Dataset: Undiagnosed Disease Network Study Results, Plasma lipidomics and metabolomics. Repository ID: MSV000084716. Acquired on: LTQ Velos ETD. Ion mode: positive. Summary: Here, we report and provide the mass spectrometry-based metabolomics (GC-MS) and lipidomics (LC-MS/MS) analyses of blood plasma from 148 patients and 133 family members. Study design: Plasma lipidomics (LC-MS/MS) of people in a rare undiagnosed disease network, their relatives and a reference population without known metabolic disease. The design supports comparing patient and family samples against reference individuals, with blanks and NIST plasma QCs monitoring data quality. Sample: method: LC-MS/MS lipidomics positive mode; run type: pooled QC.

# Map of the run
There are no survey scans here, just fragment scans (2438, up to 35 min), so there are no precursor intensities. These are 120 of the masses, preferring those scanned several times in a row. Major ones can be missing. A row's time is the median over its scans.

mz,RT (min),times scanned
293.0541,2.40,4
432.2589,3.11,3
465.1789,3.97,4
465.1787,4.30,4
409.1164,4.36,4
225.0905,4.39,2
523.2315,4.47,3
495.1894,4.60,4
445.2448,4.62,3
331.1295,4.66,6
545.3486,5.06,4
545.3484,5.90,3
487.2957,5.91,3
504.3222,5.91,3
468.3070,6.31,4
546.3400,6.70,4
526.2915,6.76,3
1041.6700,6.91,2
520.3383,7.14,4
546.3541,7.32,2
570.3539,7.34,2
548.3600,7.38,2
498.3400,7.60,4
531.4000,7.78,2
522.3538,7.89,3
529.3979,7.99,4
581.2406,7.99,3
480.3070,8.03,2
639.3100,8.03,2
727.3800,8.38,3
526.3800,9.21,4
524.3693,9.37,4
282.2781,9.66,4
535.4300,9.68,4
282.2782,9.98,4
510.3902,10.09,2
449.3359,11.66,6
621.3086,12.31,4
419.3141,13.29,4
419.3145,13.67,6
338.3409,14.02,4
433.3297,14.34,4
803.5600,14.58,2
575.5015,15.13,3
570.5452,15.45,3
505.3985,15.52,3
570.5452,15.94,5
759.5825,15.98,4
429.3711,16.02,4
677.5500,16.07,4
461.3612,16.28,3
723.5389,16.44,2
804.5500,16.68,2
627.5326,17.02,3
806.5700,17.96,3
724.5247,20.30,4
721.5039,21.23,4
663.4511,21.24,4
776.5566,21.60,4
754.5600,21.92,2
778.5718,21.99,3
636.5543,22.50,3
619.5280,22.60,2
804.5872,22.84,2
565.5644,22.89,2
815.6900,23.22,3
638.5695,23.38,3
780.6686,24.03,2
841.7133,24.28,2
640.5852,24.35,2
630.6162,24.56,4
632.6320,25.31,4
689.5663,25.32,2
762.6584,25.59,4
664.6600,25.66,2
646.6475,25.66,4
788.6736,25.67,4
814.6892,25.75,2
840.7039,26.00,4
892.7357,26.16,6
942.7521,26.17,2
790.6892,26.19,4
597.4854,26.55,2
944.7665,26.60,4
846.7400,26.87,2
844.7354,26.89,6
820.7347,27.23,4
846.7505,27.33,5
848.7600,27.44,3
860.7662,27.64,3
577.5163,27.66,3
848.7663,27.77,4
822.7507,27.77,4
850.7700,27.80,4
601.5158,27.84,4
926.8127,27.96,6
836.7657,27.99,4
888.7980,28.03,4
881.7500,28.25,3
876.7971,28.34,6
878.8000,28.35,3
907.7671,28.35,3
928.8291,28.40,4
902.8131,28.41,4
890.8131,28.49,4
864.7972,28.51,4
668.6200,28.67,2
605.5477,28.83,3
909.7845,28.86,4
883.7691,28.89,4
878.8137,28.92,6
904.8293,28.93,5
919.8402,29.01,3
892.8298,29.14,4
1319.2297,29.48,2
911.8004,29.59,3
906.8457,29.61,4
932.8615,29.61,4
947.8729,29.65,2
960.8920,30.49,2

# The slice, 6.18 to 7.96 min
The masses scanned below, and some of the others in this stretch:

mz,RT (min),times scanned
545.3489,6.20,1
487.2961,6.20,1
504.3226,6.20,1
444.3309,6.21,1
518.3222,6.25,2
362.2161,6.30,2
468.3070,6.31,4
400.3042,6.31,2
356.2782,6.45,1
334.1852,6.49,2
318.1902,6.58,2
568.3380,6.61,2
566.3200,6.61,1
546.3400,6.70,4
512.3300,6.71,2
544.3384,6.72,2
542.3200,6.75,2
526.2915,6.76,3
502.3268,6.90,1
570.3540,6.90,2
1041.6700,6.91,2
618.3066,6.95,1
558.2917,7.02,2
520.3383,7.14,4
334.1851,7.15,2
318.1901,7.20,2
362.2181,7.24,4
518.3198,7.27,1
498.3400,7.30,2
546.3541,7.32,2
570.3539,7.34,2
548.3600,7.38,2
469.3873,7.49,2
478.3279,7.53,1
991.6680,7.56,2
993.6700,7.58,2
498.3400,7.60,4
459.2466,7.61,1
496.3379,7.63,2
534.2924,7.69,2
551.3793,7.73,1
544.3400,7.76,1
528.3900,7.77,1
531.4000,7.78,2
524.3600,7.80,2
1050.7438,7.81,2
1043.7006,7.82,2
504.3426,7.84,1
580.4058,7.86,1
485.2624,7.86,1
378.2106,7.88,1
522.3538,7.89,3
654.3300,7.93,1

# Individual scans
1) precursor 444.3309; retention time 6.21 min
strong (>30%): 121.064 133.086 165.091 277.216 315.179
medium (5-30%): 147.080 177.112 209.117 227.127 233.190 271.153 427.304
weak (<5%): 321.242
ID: Likely CC(C)(C)CC(C)(C)c1ccc(OCCOCCOCCOCCOCCO)cc1 (C24H42O6, [M+NH4]+). Estimated probability 0.71. Likely class: Benzene and substituted derivatives.
Assigned peaks: m/z 121.064 C8H9O+ | m/z 147.080 C10H11O+ | m/z 165.091 C10H13O2+ | m/z 209.117 C12H17O3+ | m/z 227.127 C12H19O4+ | m/z 233.190 C16H25O+ | m/z 271.153 C14H23O5+ | m/z 315.179 C16H27O6+ | m/z 427.304 C24H43O6+ (loss of NH3)
Candidates for C24H42O6 [M+NH4]+, with the chance of each: 71% CC(C)(C)CC(C)(C)c1ccc(OCCOCCOCCOCCOCCO)cc1 | 4% CCCCCC(C)(C)c1ccc(OCCOCCOCCOCCOCCO)cc1 | 25% not listed

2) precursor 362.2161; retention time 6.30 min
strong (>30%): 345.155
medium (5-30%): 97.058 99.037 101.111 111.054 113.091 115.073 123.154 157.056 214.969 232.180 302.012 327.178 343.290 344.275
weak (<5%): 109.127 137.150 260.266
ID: Composition C17H32NO7+; not identified further. This scan alone may not settle the call. Some main peaks are unassigned, so the spectrum may be mixed.

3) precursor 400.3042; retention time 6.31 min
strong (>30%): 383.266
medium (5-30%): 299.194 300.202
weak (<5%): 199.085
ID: Composition C22H42NO5+; not identified further. This scan alone may not settle the call.

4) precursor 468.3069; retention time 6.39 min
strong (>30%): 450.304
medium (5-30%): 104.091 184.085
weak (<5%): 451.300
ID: Composition C22H47NO7P+; not identified further. This scan alone may not settle the call. Some main peaks are unassigned, so the spectrum may be mixed.

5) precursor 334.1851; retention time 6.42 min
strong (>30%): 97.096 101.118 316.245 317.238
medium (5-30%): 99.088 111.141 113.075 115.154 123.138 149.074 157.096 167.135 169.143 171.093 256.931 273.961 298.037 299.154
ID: Composition C15H28NO7+; not identified further. This scan alone may not settle the call. Some main peaks are unassigned, so the spectrum may be mixed.

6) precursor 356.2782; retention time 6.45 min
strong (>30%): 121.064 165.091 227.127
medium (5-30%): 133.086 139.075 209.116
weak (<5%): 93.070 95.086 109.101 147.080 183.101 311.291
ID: Tentatively CC(C)(C)CC(C)(C)c1ccc(OCCOCCOCCO)cc1 (C20H34O4, [M+NH4]+). Estimated probability 0.65. Likely class: Benzene and substituted derivatives.
Assigned peaks: m/z 109.101 C8H13+ | m/z 121.064 C8H9O+ | m/z 139.075 C8H11O2+ | m/z 147.080 C10H11O+ | m/z 165.091 C10H13O2+ | m/z 227.127 C12H19O4+
Candidates for C20H34O4 [M+NH4]+, with the chance of each: 65% CC(C)(C)CC(C)(C)c1ccc(OCCOCCOCCO)cc1 | 6% CCCCCC(C)(C)c1ccc(OCCOCCOCCO)cc1 | 29% not listed

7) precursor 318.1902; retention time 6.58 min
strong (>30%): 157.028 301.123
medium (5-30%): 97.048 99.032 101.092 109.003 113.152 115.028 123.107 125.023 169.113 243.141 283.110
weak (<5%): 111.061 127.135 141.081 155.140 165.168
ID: Composition C15H28NO6+; not identified further. This scan alone may not settle the call.

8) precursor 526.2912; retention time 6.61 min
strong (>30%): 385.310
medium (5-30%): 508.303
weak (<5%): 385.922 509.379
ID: Composition C30H36N7O2+; not identified further. This scan alone may not settle the call. Some main peaks are unassigned, so the spectrum may be mixed.

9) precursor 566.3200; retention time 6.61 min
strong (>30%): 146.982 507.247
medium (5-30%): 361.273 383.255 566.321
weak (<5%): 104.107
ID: Probably LPC 20:4, C28H50NO7P, as [M+Na]+. Estimated probability 0.89.
Assigned peaks: m/z 146.982 C2H5NaO4P+ | m/z 361.273 C23H37O3+ | m/z 507.247 C25H41NaO7P+ (loss of C3H9N) | m/z 566.321 precursor

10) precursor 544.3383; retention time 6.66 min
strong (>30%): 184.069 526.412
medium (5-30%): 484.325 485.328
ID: Best ion formula, uncertain: C28H51NO7P+.

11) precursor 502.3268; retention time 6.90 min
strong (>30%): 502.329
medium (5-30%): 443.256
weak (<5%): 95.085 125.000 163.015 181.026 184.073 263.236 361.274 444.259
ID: Best ion formula, uncertain: C26H49NO6P+. Estimated probability 0.88.
Assigned peaks: m/z 125.000 C2H6O4P+ | m/z 163.015 C5H8O4P+ | m/z 181.026 C5H10O5P+ | m/z 184.073 C5H15NO4P+ | m/z 361.274 C23H37O3+ | m/z 443.256 C23H40O6P+ (loss of C3H9N) | m/z 502.329 precursor

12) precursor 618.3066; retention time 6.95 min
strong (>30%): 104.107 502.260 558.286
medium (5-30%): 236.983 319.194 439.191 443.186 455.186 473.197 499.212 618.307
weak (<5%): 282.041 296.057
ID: Precursor loses C2H4O2 to 558.286. Small ions: 104.107 C5H14NO+.

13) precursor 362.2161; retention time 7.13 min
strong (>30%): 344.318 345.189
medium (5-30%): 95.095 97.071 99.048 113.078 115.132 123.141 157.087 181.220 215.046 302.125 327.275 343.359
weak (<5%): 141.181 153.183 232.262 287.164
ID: Likely formula C17H28O7 ([M+NH4]+, ion C17H32NO7+). This scan alone may not settle the call. Estimated probability 0.75.
Assigned peaks: m/z 157.087 C11H11N+• | m/z 345.189 C17H29O7+ (loss of NH3)

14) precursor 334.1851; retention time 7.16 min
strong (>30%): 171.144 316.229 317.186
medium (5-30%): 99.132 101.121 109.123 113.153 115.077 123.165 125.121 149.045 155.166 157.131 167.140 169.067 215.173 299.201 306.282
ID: Best ion formula, uncertain: C15H28NO7+. This scan alone may not settle the call.

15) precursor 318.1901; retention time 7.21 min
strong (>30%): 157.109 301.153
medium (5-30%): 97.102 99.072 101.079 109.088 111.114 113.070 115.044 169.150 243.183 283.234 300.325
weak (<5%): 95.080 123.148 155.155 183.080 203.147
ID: Composition C15H28NO6+; not identified further. This scan alone may not settle the call.

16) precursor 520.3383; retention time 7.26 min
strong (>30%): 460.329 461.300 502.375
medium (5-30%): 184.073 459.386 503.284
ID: Best ion formula, uncertain: C26H51NO7P+.

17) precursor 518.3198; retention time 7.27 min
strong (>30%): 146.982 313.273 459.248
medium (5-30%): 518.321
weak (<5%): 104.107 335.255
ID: A weak lead: LPC 16:0, C24H50NO7P, [M+Na]+. Estimated probability 0.64.
Assigned peaks: m/z 146.982 C2H5NaO4P+ | m/z 313.273 C19H37O3+ | m/z 459.248 C21H41NaO7P+ (loss of C3H9N) | m/z 518.321 precursor

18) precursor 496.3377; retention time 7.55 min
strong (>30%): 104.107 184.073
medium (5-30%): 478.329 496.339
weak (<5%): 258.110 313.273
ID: Level 3: LPC 16:0 | C24H50NO7P | [M+H]+.
Assigned peaks: m/z 104.107 C5H14NO+ | m/z 184.073 C5H15NO4P+ | m/z 313.273 C19H37O3+ | m/z 478.329 C24H49NO6P+ (loss of H2O) | m/z 496.339 precursor

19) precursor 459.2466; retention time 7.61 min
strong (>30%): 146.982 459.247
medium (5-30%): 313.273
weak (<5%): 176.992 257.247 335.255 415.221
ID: Tentatively C=COP(=O)(O)OCC(O)COC(=O)CCCCCCCCCCCCCCC or a related isomer (C21H41O7P, [M+Na]+). Estimated probability 0.51. Likely class: Glycerophospholipids.
Assigned peaks: m/z 146.982 C2H5NaO4P+ | m/z 313.273 C19H37O3+ | m/z 415.221 C19H37NaO6P+ (loss of C2H4O) | m/z 459.247 precursor
Candidates for C21H41O7P [M+Na]+, with the chance of each: 25% C=COP(=O)(O)OCC(O)COC(=O)CCCCCCCCCCCCCCC | 10% CCCCCCCCCCCCCCCC(=O)OCC(O)COP1(=O)OCCO1 (in silico) | 65% not listed

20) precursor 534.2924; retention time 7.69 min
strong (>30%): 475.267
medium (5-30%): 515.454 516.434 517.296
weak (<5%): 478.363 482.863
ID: Comes out with scan 18, and the two masses fit one molecule, C24H50NO7P, as [M+H]+ there and [M+K]+ here. So this ion is probably C24H50KNO7P+.

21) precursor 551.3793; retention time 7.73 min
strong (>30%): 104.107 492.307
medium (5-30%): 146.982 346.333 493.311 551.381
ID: Precursor loses C3H9N to 492.307. Small ions: 104.107 C5H14NO+.

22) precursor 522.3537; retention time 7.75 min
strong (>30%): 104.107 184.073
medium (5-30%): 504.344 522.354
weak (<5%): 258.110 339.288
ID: Fragments are those of a lysophosphatidylcholine. Mass fits LPC 18:1, C26H52NO7P, as [M+H]+. Double-bond position and branching are not determined.
Assigned peaks: m/z 104.107 C5H14NO+ | m/z 184.073 C5H15NO4P+ | m/z 504.344 C26H51NO6P+ (loss of H2O) | m/z 522.354 precursor

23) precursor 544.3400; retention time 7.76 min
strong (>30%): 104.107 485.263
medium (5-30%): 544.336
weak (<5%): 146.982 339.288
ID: Best ion formula, uncertain: C28H51NO7P+.

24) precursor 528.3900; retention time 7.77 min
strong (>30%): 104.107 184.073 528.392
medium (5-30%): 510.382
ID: Small ions: 104.107 C5H14NO+. Candidate ion formulas, none certain: C28H55N3O4P+, score 0.09.

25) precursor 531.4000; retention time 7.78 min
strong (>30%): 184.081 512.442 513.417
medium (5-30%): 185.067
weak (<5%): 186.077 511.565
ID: Best ion formula, uncertain: C33H55O5+. This scan alone may not settle the call. Some main peaks are unassigned, so the spectrum may be mixed.

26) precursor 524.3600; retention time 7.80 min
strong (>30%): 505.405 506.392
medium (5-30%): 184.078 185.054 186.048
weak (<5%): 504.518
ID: Best ion formula, uncertain: C26H53NO7P+. What was isolated is the M+2 isotope of that ion.

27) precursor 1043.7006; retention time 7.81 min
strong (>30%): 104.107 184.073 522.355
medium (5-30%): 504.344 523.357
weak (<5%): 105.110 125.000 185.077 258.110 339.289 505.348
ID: Elutes with scan 22, and together they fit one molecule, C26H52NO7P, as [M+H]+ there and [2M+H]+ here. The ion is then C52H105N2O14P2+.
Assigned peaks: m/z 104.107 C5H14NO+ | m/z 184.073 C5H15NO4P+

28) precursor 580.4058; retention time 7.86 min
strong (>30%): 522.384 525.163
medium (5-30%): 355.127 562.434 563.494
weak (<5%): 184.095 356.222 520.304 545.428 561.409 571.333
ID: Best ion formula, uncertain: C28H59N3O7P+. This scan alone may not settle the call.

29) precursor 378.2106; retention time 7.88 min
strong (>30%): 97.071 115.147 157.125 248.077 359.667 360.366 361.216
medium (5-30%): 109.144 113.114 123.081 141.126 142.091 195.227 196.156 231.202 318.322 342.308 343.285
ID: Small ions: 123.081 C8H11O+.

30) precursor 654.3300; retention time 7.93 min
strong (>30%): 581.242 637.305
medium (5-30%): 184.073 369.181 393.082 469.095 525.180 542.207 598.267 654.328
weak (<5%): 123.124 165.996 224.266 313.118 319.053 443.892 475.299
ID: Best ion formula, uncertain: C33H54NO8P2+. This scan alone may not settle the call. Estimated probability 0.79.
Assigned peaks: m/z 184.073 C5H15NO4P+ | m/z 369.181 C19H30O5P+ | m/z 525.180 C25H35O8P2+ | m/z 542.207 C25H38NO8P2+ | m/z 581.242 C29H43O8P2+ (loss of C4H11N) | m/z 598.267 C29H46NO8P2+ (loss of C4H8) | m/z 637.305 C33H51O8P2+ (loss of NH3) | m/z 654.328 precursor

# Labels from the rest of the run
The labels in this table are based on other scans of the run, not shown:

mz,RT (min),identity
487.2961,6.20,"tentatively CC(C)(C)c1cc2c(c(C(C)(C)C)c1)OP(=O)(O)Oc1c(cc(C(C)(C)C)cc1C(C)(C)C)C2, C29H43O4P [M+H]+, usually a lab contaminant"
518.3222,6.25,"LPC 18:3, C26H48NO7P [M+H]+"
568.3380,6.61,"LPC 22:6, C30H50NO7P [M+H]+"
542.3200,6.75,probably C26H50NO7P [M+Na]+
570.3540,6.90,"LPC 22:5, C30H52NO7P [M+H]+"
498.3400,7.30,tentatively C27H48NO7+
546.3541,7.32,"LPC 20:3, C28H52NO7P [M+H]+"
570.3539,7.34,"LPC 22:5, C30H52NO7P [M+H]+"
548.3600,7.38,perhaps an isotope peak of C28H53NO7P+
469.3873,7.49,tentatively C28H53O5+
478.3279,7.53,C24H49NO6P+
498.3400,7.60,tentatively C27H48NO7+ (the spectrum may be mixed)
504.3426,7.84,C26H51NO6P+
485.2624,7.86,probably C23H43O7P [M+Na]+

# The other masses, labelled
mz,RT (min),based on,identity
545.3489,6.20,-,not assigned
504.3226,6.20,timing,"probably [M+NH4]+ of the molecule that gives 487.2961 (C29H43O4P), usually a lab contaminant"
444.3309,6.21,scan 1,"likely CC(C)(C)CC(C)(C)c1ccc(OCCOCCOCCOCCOCCO)cc1, C24H42O6 [M+NH4]+, usually a lab contaminant"
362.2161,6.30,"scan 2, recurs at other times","probably C17H32NO7+ (the spectrum may be mixed) (perhaps background, or a peak's tail)"
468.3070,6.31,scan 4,probably C22H47NO7P+ (the spectrum may be mixed)
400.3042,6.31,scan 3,probably C22H42NO5+
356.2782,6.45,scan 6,"tentatively CC(C)(C)CC(C)(C)c1ccc(OCCOCCOCCO)cc1, C20H34O4 [M+NH4]+, usually a lab contaminant"
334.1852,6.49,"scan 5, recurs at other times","probably C15H28NO7+ (the spectrum may be mixed) (perhaps background, or a peak's tail)"
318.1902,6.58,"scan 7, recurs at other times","probably C15H28NO6+ (perhaps background, or a peak's tail)"
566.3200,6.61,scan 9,"likely LPC 20:4, C28H50NO7P [M+Na]+"
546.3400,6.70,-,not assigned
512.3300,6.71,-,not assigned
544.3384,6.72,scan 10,tentatively C28H51NO7P+
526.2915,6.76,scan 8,probably C30H36N7O2+ (the spectrum may be mixed)
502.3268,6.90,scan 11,tentatively C26H49NO6P+
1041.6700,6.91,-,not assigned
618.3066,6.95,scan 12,not assigned
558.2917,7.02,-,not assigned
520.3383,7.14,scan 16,tentatively C26H51NO7P+
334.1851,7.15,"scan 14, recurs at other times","tentatively C15H28NO7+ (perhaps background, or a peak's tail)"
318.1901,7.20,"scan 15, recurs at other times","probably C15H28NO6+ (perhaps background, or a peak's tail)"
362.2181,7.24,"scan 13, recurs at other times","probably C17H28O7 [M+NH4]+ (perhaps background, or a peak's tail)"
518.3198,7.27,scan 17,"tentatively LPC 16:0, C24H50NO7P [M+Na]+"
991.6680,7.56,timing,probably [2M+H]+ of the molecule that gives 496.3379 (LPC 16:0)
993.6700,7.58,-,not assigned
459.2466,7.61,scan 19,"tentatively C=COP(=O)(O)OCC(O)COC(=O)CCCCCCCCCCCCCCC or an isomer, C21H41O7P [M+Na]+"
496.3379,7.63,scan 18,"LPC 16:0, C24H50NO7P [M+H]+"
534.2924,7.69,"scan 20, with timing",probably [M+K]+ of the molecule that gives 496.3379 (LPC 16:0)
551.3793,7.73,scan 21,not assigned
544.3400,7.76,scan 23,tentatively C28H51NO7P+
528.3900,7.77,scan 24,not assigned
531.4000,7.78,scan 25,tentatively C33H55O5+ (the spectrum may be mixed)
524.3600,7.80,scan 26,perhaps an isotope peak of C26H53NO7P+
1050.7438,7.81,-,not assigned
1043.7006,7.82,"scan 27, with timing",probably [2M+H]+ of the molecule that gives 522.3538 (LPC 18:1)
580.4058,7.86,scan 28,tentatively C28H59N3O7P+
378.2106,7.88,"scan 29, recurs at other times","not assigned (perhaps background, or a peak's tail)"
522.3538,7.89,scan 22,"LPC 18:1, C26H52NO7P [M+H]+"
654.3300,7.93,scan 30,tentatively C33H54NO8P2+

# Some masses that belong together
- At 6.20 min, 2 masses probably come from one molecule, tentatively CC(C)(C)c1cc2c(c(C(C)(C)C)c1)OP(=O)(O)Oc1c(cc(C(C)(C)C)cc1C(C)(C)C)C2 (C29H43O4P), usually a lab contaminant: 487.2961 [M+H]+ and 504.3226 [M+NH4]+.
- At 7.63 min, 3 masses probably come from one molecule, LPC 16:0 (C24H50NO7P): 496.3379 [M+H]+, 534.2924 [M+K]+ and 991.6680 [2M+H]+.
- At 7.89 min, 2 masses probably come from one molecule, LPC 18:1 (C26H52NO7P): 522.3538 [M+H]+ and 1043.7006 [2M+H]+.